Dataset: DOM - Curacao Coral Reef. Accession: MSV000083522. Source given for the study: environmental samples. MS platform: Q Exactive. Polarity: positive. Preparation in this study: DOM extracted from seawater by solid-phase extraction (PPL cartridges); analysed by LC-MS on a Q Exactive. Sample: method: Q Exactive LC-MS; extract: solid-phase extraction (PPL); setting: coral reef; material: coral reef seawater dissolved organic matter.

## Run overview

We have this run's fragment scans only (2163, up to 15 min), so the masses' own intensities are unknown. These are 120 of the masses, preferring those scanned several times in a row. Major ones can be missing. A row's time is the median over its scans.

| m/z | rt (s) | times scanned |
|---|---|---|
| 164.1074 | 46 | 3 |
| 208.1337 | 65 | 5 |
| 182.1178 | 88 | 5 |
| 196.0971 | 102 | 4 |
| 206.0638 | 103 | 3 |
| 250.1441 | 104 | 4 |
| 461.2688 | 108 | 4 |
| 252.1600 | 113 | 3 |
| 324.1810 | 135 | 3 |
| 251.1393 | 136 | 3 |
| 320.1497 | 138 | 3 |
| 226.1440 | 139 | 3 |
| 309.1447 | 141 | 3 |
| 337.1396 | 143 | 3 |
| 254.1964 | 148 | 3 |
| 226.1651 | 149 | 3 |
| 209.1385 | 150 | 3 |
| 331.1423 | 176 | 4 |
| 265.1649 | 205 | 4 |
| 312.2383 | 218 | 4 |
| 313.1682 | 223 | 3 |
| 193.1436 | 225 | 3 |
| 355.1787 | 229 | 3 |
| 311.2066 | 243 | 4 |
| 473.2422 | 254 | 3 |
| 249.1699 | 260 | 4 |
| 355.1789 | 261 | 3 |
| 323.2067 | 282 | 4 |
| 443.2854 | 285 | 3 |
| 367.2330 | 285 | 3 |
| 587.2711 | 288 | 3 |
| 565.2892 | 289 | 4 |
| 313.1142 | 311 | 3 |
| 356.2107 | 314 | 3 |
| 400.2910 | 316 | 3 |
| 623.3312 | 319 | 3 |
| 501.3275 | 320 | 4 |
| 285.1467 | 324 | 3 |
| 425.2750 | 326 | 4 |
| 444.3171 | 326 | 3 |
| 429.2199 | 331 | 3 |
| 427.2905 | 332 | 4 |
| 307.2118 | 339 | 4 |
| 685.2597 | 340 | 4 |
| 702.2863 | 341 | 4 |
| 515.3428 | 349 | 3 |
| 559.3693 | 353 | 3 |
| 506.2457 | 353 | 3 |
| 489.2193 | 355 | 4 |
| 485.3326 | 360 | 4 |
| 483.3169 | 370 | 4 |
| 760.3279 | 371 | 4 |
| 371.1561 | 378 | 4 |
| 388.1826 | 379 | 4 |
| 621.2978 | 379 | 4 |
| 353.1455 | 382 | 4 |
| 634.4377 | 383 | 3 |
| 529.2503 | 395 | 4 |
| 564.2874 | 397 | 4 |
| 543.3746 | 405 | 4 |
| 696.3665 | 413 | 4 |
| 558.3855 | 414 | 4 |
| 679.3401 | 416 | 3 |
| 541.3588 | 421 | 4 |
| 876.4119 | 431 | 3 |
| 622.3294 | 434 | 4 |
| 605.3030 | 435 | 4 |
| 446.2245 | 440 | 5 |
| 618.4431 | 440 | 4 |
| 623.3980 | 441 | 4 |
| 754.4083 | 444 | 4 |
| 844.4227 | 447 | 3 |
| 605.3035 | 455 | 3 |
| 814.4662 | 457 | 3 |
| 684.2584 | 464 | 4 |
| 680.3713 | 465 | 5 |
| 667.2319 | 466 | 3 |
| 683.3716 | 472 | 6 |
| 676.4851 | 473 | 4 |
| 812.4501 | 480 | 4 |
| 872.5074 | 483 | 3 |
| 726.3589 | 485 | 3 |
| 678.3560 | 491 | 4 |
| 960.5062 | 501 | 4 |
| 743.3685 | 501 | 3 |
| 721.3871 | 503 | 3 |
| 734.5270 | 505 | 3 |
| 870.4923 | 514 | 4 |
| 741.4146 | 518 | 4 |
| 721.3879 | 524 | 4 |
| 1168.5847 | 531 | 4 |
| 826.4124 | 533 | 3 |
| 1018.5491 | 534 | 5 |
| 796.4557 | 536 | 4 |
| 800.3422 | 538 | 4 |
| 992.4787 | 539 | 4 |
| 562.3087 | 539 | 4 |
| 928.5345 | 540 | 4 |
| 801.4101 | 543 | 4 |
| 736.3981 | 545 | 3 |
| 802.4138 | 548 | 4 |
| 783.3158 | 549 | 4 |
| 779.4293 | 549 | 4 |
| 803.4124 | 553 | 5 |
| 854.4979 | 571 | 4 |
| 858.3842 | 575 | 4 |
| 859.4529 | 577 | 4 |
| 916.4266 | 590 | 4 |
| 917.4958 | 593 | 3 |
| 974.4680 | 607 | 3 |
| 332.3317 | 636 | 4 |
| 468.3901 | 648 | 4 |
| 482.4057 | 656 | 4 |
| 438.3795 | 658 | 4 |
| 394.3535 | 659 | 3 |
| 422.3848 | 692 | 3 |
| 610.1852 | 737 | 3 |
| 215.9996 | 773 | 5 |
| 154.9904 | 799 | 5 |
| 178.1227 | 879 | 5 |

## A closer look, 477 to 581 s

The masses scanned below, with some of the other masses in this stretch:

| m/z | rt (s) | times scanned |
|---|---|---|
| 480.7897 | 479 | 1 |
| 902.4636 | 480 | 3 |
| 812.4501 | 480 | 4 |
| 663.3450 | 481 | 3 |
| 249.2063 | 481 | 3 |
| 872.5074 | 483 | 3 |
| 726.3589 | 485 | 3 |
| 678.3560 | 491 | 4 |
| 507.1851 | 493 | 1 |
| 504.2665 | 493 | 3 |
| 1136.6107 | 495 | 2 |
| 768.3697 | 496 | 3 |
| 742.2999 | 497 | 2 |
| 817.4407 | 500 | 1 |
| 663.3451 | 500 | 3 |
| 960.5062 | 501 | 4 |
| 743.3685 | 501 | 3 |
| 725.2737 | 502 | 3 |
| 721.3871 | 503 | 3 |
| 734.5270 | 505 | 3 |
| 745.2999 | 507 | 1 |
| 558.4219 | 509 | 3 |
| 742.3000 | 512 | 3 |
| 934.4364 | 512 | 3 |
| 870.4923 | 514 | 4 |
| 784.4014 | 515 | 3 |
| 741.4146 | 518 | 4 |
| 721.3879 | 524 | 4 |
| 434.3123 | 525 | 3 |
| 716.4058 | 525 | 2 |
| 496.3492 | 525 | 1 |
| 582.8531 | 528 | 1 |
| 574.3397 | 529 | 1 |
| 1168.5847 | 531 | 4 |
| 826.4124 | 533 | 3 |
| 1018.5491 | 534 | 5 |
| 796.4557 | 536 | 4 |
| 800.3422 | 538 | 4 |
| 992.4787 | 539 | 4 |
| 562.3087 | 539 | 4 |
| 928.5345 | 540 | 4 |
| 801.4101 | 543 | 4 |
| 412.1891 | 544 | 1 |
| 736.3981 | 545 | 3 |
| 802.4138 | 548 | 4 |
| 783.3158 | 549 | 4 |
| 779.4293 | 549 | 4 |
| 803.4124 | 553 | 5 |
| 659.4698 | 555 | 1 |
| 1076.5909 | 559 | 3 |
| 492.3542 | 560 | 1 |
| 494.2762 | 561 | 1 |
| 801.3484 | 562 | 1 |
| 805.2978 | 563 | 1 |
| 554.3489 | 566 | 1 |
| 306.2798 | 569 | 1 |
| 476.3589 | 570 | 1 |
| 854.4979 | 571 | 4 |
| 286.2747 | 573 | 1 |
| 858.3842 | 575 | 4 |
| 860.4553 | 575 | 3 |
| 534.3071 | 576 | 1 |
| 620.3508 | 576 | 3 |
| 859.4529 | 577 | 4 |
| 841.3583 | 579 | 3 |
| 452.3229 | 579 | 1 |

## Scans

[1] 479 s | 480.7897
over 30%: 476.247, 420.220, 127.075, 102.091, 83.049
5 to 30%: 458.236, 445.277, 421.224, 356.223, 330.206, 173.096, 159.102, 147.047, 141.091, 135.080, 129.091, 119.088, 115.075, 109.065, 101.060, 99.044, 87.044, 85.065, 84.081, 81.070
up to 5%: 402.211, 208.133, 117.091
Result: By mass alone: 159.102 C8H15O3+, 141.091 C8H13O2+, 135.080 C9H11O+, 129.091 C7H13O2+, 127.075 C7H11O2+, 115.075 C6H11O2+, 109.065 C7H9O+, 102.091 C5H12NO+, 101.060 C5H9O2+, 99.044 C5H7O2+, 87.044 C4H7O2+, 85.065 C5H9O+, 84.081 C5H10N+, 83.049 C5H7O+, 81.070 C6H9+.

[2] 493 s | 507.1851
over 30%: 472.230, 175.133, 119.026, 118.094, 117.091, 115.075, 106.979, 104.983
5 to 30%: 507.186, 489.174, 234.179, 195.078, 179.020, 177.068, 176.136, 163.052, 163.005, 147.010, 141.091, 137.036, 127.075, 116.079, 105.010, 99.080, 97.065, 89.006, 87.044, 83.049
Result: Precursor loses H2O to 489.174. By mass alone: 141.091 C8H13O2+, 127.075 C7H11O2+, 117.091 C6H13O2+, 115.075 C6H11O2+, 99.080 C6H11O+, 97.065 C6H9O+, 87.044 C4H7O2+, 83.049 C5H7O+.

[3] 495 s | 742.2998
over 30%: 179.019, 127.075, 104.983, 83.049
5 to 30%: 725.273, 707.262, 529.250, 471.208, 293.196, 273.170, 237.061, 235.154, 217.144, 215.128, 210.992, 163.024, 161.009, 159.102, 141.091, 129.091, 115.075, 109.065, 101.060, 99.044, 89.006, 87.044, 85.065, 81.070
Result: Precursor loses NH3 to 725.273, H2O + NH3 to 707.262. By mass alone: 159.102 C8H15O3+, 141.091 C8H13O2+, 129.091 C7H13O2+, 127.075 C7H11O2+, 115.075 C6H11O2+, 109.065 C7H9O+, 101.060 C5H9O2+, 99.044 C5H7O2+, 87.044 C4H7O2+, 85.065 C5H9O+, 83.049 C5H7O+, 81.070 C6H9+. Tentative formulas, best first: C43H45NNaO9+ 0.20; C41H48N3O6S2+ 0.09.

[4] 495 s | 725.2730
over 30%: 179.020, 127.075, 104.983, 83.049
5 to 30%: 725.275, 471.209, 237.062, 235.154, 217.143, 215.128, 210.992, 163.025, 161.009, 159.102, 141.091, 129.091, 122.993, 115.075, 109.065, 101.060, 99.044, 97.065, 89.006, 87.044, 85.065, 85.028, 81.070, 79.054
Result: By mass alone: 159.102 C8H15O3+, 141.091 C8H13O2+, 129.091 C7H13O2+, 127.075 C7H11O2+, 115.075 C6H11O2+, 109.065 C7H9O+, 101.060 C5H9O2+, 99.044 C5H7O2+, 97.065 C6H9O+, 87.044 C4H7O2+, 85.065 C5H9O+, 85.028 C4H5O2+, 83.049 C5H7O+, 81.070 C6H9+, 79.054 C6H7+. Tentative formulas, best first: C28H53O17S2+ 0.09.

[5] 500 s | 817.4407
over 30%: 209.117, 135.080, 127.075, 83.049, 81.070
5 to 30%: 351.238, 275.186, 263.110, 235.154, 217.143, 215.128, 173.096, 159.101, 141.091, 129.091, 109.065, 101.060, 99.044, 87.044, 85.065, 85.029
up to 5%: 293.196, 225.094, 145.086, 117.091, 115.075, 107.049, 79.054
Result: By mass alone: 159.101 C8H15O3+, 141.091 C8H13O2+, 135.080 C9H11O+, 129.091 C7H13O2+, 127.075 C7H11O2+, 109.065 C7H9O+, 101.060 C5H9O2+, 99.044 C5H7O2+, 87.044 C4H7O2+, 85.065 C5H9O+, 85.029 C4H5O2+, 83.049 C5H7O+, 81.070 C6H9+.

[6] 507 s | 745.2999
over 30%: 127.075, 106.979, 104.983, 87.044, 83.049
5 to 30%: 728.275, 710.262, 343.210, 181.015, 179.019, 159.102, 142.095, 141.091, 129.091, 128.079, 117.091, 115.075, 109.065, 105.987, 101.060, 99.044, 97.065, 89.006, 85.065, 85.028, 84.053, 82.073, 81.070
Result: Precursor loses H2O + NH3 to 710.262. By mass alone: 159.102 C8H15O3+, 141.091 C8H13O2+, 129.091 C7H13O2+, 127.075 C7H11O2+, 117.091 C6H13O2+, 115.075 C6H11O2+, 109.065 C7H9O+, 101.060 C5H9O2+, 99.044 C5H7O2+, 97.065 C6H9O+, 87.044 C4H7O2+, 85.065 C5H9O+, 85.028 C4H5O2+, 83.049 C5H7O+, 81.070 C6H9+.

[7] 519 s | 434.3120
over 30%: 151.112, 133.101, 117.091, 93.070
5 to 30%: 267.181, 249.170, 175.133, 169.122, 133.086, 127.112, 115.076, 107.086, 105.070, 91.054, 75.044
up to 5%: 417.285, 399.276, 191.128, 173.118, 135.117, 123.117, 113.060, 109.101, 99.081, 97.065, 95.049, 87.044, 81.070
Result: Likely formula C22H40O7 ([M+NH4]+, ion C22H44NO7+). (p = 0.99).
Annotated peaks: 75.044 C3H7O2+; 81.070 C6H9+; 91.054 C7H7+; 93.070 C7H9+; 99.081 C6H11O+; 105.070 C8H9+; 107.086 C8H11+; 115.076 C6H11O2+; 117.091 C6H13O2+; 127.112 C8H15O+; 133.086 C6H13O3+; 133.101 C10H13+; 151.112 C10H15O+; 169.122 C10H17O2+; 173.118 C9H17O3+; 175.133 C9H19O3+; 191.128 C9H19O4+; 249.170 C12H25O5+; 267.181 C12H27O6+

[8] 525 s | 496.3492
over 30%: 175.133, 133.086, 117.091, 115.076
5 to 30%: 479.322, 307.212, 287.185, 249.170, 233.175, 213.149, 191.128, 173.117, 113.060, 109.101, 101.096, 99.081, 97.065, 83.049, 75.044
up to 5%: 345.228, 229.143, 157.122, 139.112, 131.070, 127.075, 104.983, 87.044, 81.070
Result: Likely formula C24H46O9 ([M+NH4]+, ion C24H50NO9+). (p = 0.98).
Annotated peaks: 75.044 C3H7O2+; 81.070 C6H9+; 83.049 C5H7O+; 97.065 C6H9O+; 99.081 C6H11O+; 101.096 C6H13O+; 109.101 C8H13+; 113.060 C6H9O2+; 115.076 C6H11O2+; 117.091 C6H13O2+; 133.086 C6H13O3+; 139.112 C9H15O+; 173.117 C9H17O3+; 175.133 C9H19O3+; 191.128 C9H19O4+; 213.149 C12H21O3+; 233.175 C12H25O4+; 249.170 C12H25O5+; 307.212 C15H31O6+; 479.322 C24H47O9+ (NH3 lost)

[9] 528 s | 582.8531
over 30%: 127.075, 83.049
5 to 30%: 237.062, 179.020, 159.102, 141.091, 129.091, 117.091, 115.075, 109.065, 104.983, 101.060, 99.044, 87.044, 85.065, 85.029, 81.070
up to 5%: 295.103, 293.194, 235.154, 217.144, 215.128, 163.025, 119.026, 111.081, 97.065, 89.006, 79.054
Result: By mass alone: 159.102 C8H15O3+, 141.091 C8H13O2+, 129.091 C7H13O2+, 127.075 C7H11O2+, 117.091 C6H13O2+, 115.075 C6H11O2+, 109.065 C7H9O+, 101.060 C5H9O2+, 99.044 C5H7O2+, 87.044 C4H7O2+, 85.065 C5H9O+, 85.029 C4H5O2+, 83.049 C5H7O+, 81.070 C6H9+.

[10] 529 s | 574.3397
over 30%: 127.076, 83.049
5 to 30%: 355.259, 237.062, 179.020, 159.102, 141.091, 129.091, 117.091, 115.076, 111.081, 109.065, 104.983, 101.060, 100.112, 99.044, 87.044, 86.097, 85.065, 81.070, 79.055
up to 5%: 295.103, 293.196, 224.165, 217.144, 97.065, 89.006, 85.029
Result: By mass alone: 159.102 C8H15O3+, 141.091 C8H13O2+, 129.091 C7H13O2+, 127.076 C7H11O2+, 117.091 C6H13O2+, 115.076 C6H11O2+, 111.081 C7H11O+, 109.065 C7H9O+, 101.060 C5H9O2+, 100.112 C6H14N+, 99.044 C5H7O2+, 87.044 C4H7O2+, 86.097 C5H12N+, 85.065 C5H9O+, 83.049 C5H7O+, 81.070 C6H9+, 79.055 C6H7+. Tentative formulas, best first: C32H48NO8+ 0.12; C29H52NO8S+ 0.08.

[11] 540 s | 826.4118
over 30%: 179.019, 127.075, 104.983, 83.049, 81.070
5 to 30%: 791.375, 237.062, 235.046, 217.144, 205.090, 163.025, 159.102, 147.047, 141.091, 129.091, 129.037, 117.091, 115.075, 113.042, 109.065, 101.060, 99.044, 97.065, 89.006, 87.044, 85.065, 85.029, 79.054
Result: By mass alone: 159.102 C8H15O3+, 141.091 C8H13O2+, 129.091 C7H13O2+, 127.075 C7H11O2+, 117.091 C6H13O2+, 115.075 C6H11O2+, 109.065 C7H9O+, 101.060 C5H9O2+, 99.044 C5H7O2+, 97.065 C6H9O+, 87.044 C4H7O2+, 85.065 C5H9O+, 85.029 C4H5O2+, 83.049 C5H7O+, 81.070 C6H9+, 79.054 C6H7+.

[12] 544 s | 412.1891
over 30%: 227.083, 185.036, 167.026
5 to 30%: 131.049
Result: Likely formula C21H27ClO5 ([M+NH4]+, ion C21H31ClNO5+). (p = 0.98).
Structure candidates for C21H27ClO5 [M+NH4]+, most likely first: CC(C)(c1ccc(OCC(O)CO)cc1)c1ccc(OCC(O)CCl)cc1 (21%); not listed (79%)
Annotated peaks: 131.049 C9H7O+; 167.026 C9H8ClO+; 185.036 C9H10ClO2+; 227.083 C12H16ClO2+

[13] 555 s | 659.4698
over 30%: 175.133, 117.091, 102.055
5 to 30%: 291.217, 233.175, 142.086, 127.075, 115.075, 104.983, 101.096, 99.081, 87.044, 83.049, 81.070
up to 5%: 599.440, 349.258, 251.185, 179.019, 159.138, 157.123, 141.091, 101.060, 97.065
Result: By mass alone: 142.086 C7H12NO2+, 127.075 C7H11O2+, 117.091 C6H13O2+, 115.075 C6H11O2+, 102.055 C4H8NO2+, 101.096 C6H13O+, 99.081 C6H11O+, 87.044 C4H7O2+, 83.049 C5H7O+, 81.070 C6H9+.

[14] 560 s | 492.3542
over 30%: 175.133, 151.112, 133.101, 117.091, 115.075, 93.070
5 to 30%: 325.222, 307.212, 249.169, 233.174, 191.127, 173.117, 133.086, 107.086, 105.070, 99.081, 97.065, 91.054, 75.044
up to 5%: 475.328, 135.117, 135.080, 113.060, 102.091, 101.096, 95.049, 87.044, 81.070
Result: Likely formula C25H46O8 ([M+NH4]+, ion C25H50NO8+). (p = 0.94).
Annotated peaks: 75.044 C3H7O2+; 81.070 C6H9+; 87.044 C4H7O2+; 91.054 C7H7+; 93.070 C7H9+; 97.065 C6H9O+; 99.081 C6H11O+; 105.070 C8H9+; 107.086 C8H11+; 113.060 C6H9O2+; 115.075 C6H11O2+; 117.091 C6H13O2+; 133.086 C6H13O3+; 133.101 C10H13+; 151.112 C10H15O+; 173.117 C9H17O3+; 175.133 C9H19O3+; 191.127 C9H19O4+; 233.174 C12H25O4+; 249.169 C12H25O5+; 307.212 C15H31O6+; 325.222 C15H33O7+

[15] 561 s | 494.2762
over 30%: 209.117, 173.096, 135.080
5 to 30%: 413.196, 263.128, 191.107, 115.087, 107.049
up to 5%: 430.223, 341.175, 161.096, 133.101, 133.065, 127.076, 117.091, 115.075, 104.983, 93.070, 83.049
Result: Likely formula C26H36O8 ([M+NH4]+, ion C26H40NO8+). (p = 0.97).
Annotated peaks: 107.049 C7H7O+; 117.091 C6H13O2+; 135.080 C9H11O+; 173.096 C12H13O+; 191.107 C12H15O2+; 209.117 C12H17O3+; 263.128 C15H19O4+; 413.196 C24H29O6+

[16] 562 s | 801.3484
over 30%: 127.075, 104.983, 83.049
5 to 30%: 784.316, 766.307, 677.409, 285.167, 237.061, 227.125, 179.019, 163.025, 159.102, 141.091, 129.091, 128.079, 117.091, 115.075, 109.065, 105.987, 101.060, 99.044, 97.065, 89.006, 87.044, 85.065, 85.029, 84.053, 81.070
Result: By mass alone: 159.102 C8H15O3+, 141.091 C8H13O2+, 129.091 C7H13O2+, 127.075 C7H11O2+, 117.091 C6H13O2+, 115.075 C6H11O2+, 109.065 C7H9O+, 101.060 C5H9O2+, 99.044 C5H7O2+, 97.065 C6H9O+, 87.044 C4H7O2+, 85.065 C5H9O+, 85.029 C4H5O2+, 83.049 C5H7O+, 81.070 C6H9+.

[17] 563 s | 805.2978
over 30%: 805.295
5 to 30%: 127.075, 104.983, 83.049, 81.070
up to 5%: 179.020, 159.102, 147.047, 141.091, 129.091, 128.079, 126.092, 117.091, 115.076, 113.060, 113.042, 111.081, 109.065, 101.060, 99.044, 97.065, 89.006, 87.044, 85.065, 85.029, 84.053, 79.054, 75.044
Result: By mass alone: 159.102 C8H15O3+, 141.091 C8H13O2+, 129.091 C7H13O2+, 127.075 C7H11O2+, 126.092 C7H12NO+, 117.091 C6H13O2+, 115.076 C6H11O2+, 113.060 C6H9O2+, 111.081 C7H11O+, 109.065 C7H9O+, 101.060 C5H9O2+, 99.044 C5H7O2+, 97.065 C6H9O+, 87.044 C4H7O2+, 85.065 C5H9O+, 85.029 C4H5O2+, 83.049 C5H7O+, 81.070 C6H9+, 79.054 C6H7+, 75.044 C3H7O2+.

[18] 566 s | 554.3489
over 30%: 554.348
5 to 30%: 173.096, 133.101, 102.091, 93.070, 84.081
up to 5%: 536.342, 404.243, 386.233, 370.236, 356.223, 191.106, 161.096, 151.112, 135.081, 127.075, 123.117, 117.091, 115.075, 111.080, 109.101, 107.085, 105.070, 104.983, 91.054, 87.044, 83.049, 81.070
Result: Composition C33H48NO6+; not identified further. (p = 0.92).
Annotated peaks: 81.070 C6H9+; 83.049 C5H7O+; 84.081 C5H10N+; 91.054 C7H7+; 93.070 C7H9+; 102.091 C5H12NO+; 104.983 C2HO5+; 105.070 C8H9+; 107.085 C8H11+; 109.101 C8H13+; 115.075 C6H11O2+; 117.091 C6H13O2+; 123.117 C9H15+; 127.075 C7H11O2+; 133.101 C10H13+; 135.081 C9H11O+; 151.112 C10H15O+; 161.096 C11H13O+; 173.096 C12H13O+; 191.106 C12H15O2+; 356.223 C22H30NO3+; 386.233 C23H32NO4+; 404.243 C23H34NO5+; 554.348 precursor

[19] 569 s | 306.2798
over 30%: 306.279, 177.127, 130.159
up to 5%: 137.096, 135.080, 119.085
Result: Likely formula C20H35NO ([M+H]+, ion C20H36NO+). (p = 0.78). Class: Benzene and substituted derivatives.
Structure candidates for C20H35NO [M+H]+, most likely first: 2-tert-butyl-6-[(dibutylamino)methyl]-4-methylphenol, CCCCN(CCCC)Cc1cc(C)cc(C(C)(C)C)c1O (34%); 2-tert-butyl-4-[(dibutylamino)methyl]-6-methylphenol, CCCCN(CCCC)Cc1cc(C)c(O)c(C(C)(C)C)c1 (4%); not listed (62%)
Annotated peaks: 130.159 C8H20N+; 177.127 C12H17O+; 306.279 precursor

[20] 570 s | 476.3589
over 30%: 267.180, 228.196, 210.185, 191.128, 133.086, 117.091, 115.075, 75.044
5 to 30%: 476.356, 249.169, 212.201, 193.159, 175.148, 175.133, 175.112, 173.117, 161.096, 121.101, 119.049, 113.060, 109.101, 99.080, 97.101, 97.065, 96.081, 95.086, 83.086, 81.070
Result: Composition C25H50NO7+; not identified further. (p = 0.95).
Annotated peaks: 75.044 C3H7O2+; 81.070 C6H9+; 83.086 C6H11+; 95.086 C7H11+; 96.081 C6H10N+; 97.065 C6H9O+; 97.101 C7H13+; 99.080 C6H11O+; 109.101 C8H13+; 113.060 C6H9O2+; 115.075 C6H11O2+; 117.091 C6H13O2+; 119.049 C8H7O+; 121.101 C9H13+; 161.096 C11H13O+; 173.117 C9H17O3+; 175.112 C12H15O+; 175.133 C9H19O3+; 175.148 C13H19+; 191.128 C9H19O4+; 193.159 C13H21O+; 210.185 C13H24NO+; 212.201 C13H26NO+; 228.196 C13H26NO2+; 249.169 C12H25O5+; 267.180 C12H27O6+; 476.356 precursor

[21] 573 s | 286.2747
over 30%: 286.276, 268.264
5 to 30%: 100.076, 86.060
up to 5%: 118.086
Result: Likely formula C17H35NO2 ([M+H]+, ion C17H36NO2+). (p = 0.89).
Annotated peaks: 86.060 C4H8NO+; 100.076 C5H10NO+; 268.264 C17H34NO+ (H2O lost); 286.276 precursor

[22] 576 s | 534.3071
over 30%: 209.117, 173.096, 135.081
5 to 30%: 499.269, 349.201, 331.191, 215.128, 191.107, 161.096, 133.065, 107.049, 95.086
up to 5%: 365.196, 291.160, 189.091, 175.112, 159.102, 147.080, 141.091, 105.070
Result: Likely formula C29H40O8 ([M+NH4]+, ion C29H44NO8+). (p = 1.00).
Annotated peaks: 95.086 C7H11+; 107.049 C7H7O+; 133.065 C9H9O+; 135.081 C9H11O+; 159.102 C8H15O3+; 161.096 C11H13O+; 173.096 C12H13O+; 191.107 C12H15O2+; 209.117 C12H17O3+; 215.128 C11H19O4+; 331.191 C20H27O4+; 349.201 C20H29O5+; 499.269 C29H39O7+ (H2O + NH3 lost)

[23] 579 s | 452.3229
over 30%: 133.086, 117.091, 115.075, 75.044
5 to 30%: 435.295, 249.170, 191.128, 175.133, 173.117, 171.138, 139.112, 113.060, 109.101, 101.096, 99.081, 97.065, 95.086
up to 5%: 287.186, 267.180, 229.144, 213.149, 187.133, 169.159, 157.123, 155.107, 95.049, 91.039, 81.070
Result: Likely formula C22H42O8 ([M+NH4]+, ion C22H46NO8+). (p = 0.97).
Annotated peaks: 75.044 C3H7O2+; 95.086 C7H11+; 97.065 C6H9O+; 99.081 C6H11O+; 101.096 C6H13O+; 109.101 C8H13+; 113.060 C6H9O2+; 115.075 C6H11O2+; 117.091 C6H13O2+; 133.086 C6H13O3+; 139.112 C9H15O+; 171.138 C10H19O2+; 173.117 C9H17O3+; 175.133 C9H19O3+; 191.128 C9H19O4+; 249.170 C12H25O5+; 435.295 C22H43O8+ (NH3 lost)

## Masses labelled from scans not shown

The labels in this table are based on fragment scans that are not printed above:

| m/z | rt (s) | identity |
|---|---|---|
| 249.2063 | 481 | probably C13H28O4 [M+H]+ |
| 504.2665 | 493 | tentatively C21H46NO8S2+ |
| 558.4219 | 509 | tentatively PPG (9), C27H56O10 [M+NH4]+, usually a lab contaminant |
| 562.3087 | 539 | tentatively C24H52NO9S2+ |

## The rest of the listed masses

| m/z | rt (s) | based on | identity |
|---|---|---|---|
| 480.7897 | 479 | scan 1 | no label |
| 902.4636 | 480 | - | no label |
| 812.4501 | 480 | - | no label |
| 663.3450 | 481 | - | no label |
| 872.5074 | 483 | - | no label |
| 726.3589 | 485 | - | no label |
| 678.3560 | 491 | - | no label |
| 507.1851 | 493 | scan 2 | no label |
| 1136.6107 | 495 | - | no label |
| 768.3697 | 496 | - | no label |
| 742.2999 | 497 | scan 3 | no label |
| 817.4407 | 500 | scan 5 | no label |
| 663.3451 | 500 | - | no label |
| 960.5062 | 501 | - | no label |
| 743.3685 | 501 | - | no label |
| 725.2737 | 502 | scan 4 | no label |
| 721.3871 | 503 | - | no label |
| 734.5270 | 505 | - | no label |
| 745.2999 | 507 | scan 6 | no label |
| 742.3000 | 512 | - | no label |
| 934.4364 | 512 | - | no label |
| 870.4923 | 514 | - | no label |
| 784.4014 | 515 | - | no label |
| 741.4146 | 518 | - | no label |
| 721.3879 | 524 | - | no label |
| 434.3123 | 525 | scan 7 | probably C22H40O7 [M+NH4]+ |
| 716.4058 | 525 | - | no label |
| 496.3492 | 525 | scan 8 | probably C24H46O9 [M+NH4]+ |
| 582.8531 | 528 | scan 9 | no label |
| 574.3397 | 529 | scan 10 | no label |
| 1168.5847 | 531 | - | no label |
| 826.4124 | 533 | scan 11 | no label |
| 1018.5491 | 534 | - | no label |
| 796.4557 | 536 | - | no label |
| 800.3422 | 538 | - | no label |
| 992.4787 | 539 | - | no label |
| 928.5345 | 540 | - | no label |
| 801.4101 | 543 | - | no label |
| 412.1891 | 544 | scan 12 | probably C21H27ClO5 [M+NH4]+ |
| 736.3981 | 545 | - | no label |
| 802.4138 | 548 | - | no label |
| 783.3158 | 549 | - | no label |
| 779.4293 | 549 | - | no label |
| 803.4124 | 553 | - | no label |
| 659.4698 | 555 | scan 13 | no label |
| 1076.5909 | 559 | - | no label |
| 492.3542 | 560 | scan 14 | probably C25H46O8 [M+NH4]+ |
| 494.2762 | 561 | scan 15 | probably C26H36O8 [M+NH4]+ |
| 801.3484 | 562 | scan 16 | no label |
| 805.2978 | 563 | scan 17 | no label |
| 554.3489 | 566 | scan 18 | C33H48NO6+ |
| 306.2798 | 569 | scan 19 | probably C20H35NO [M+H]+ |
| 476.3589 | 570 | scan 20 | C25H50NO7+ |
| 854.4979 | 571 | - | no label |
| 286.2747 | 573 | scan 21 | probably C17H35NO2 [M+H]+ |
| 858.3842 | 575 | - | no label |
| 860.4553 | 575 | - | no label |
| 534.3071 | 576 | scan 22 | probably C29H40O8 [M+NH4]+ |
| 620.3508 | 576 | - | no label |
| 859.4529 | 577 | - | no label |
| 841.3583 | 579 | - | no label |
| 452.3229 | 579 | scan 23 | probably C22H42O8 [M+NH4]+ |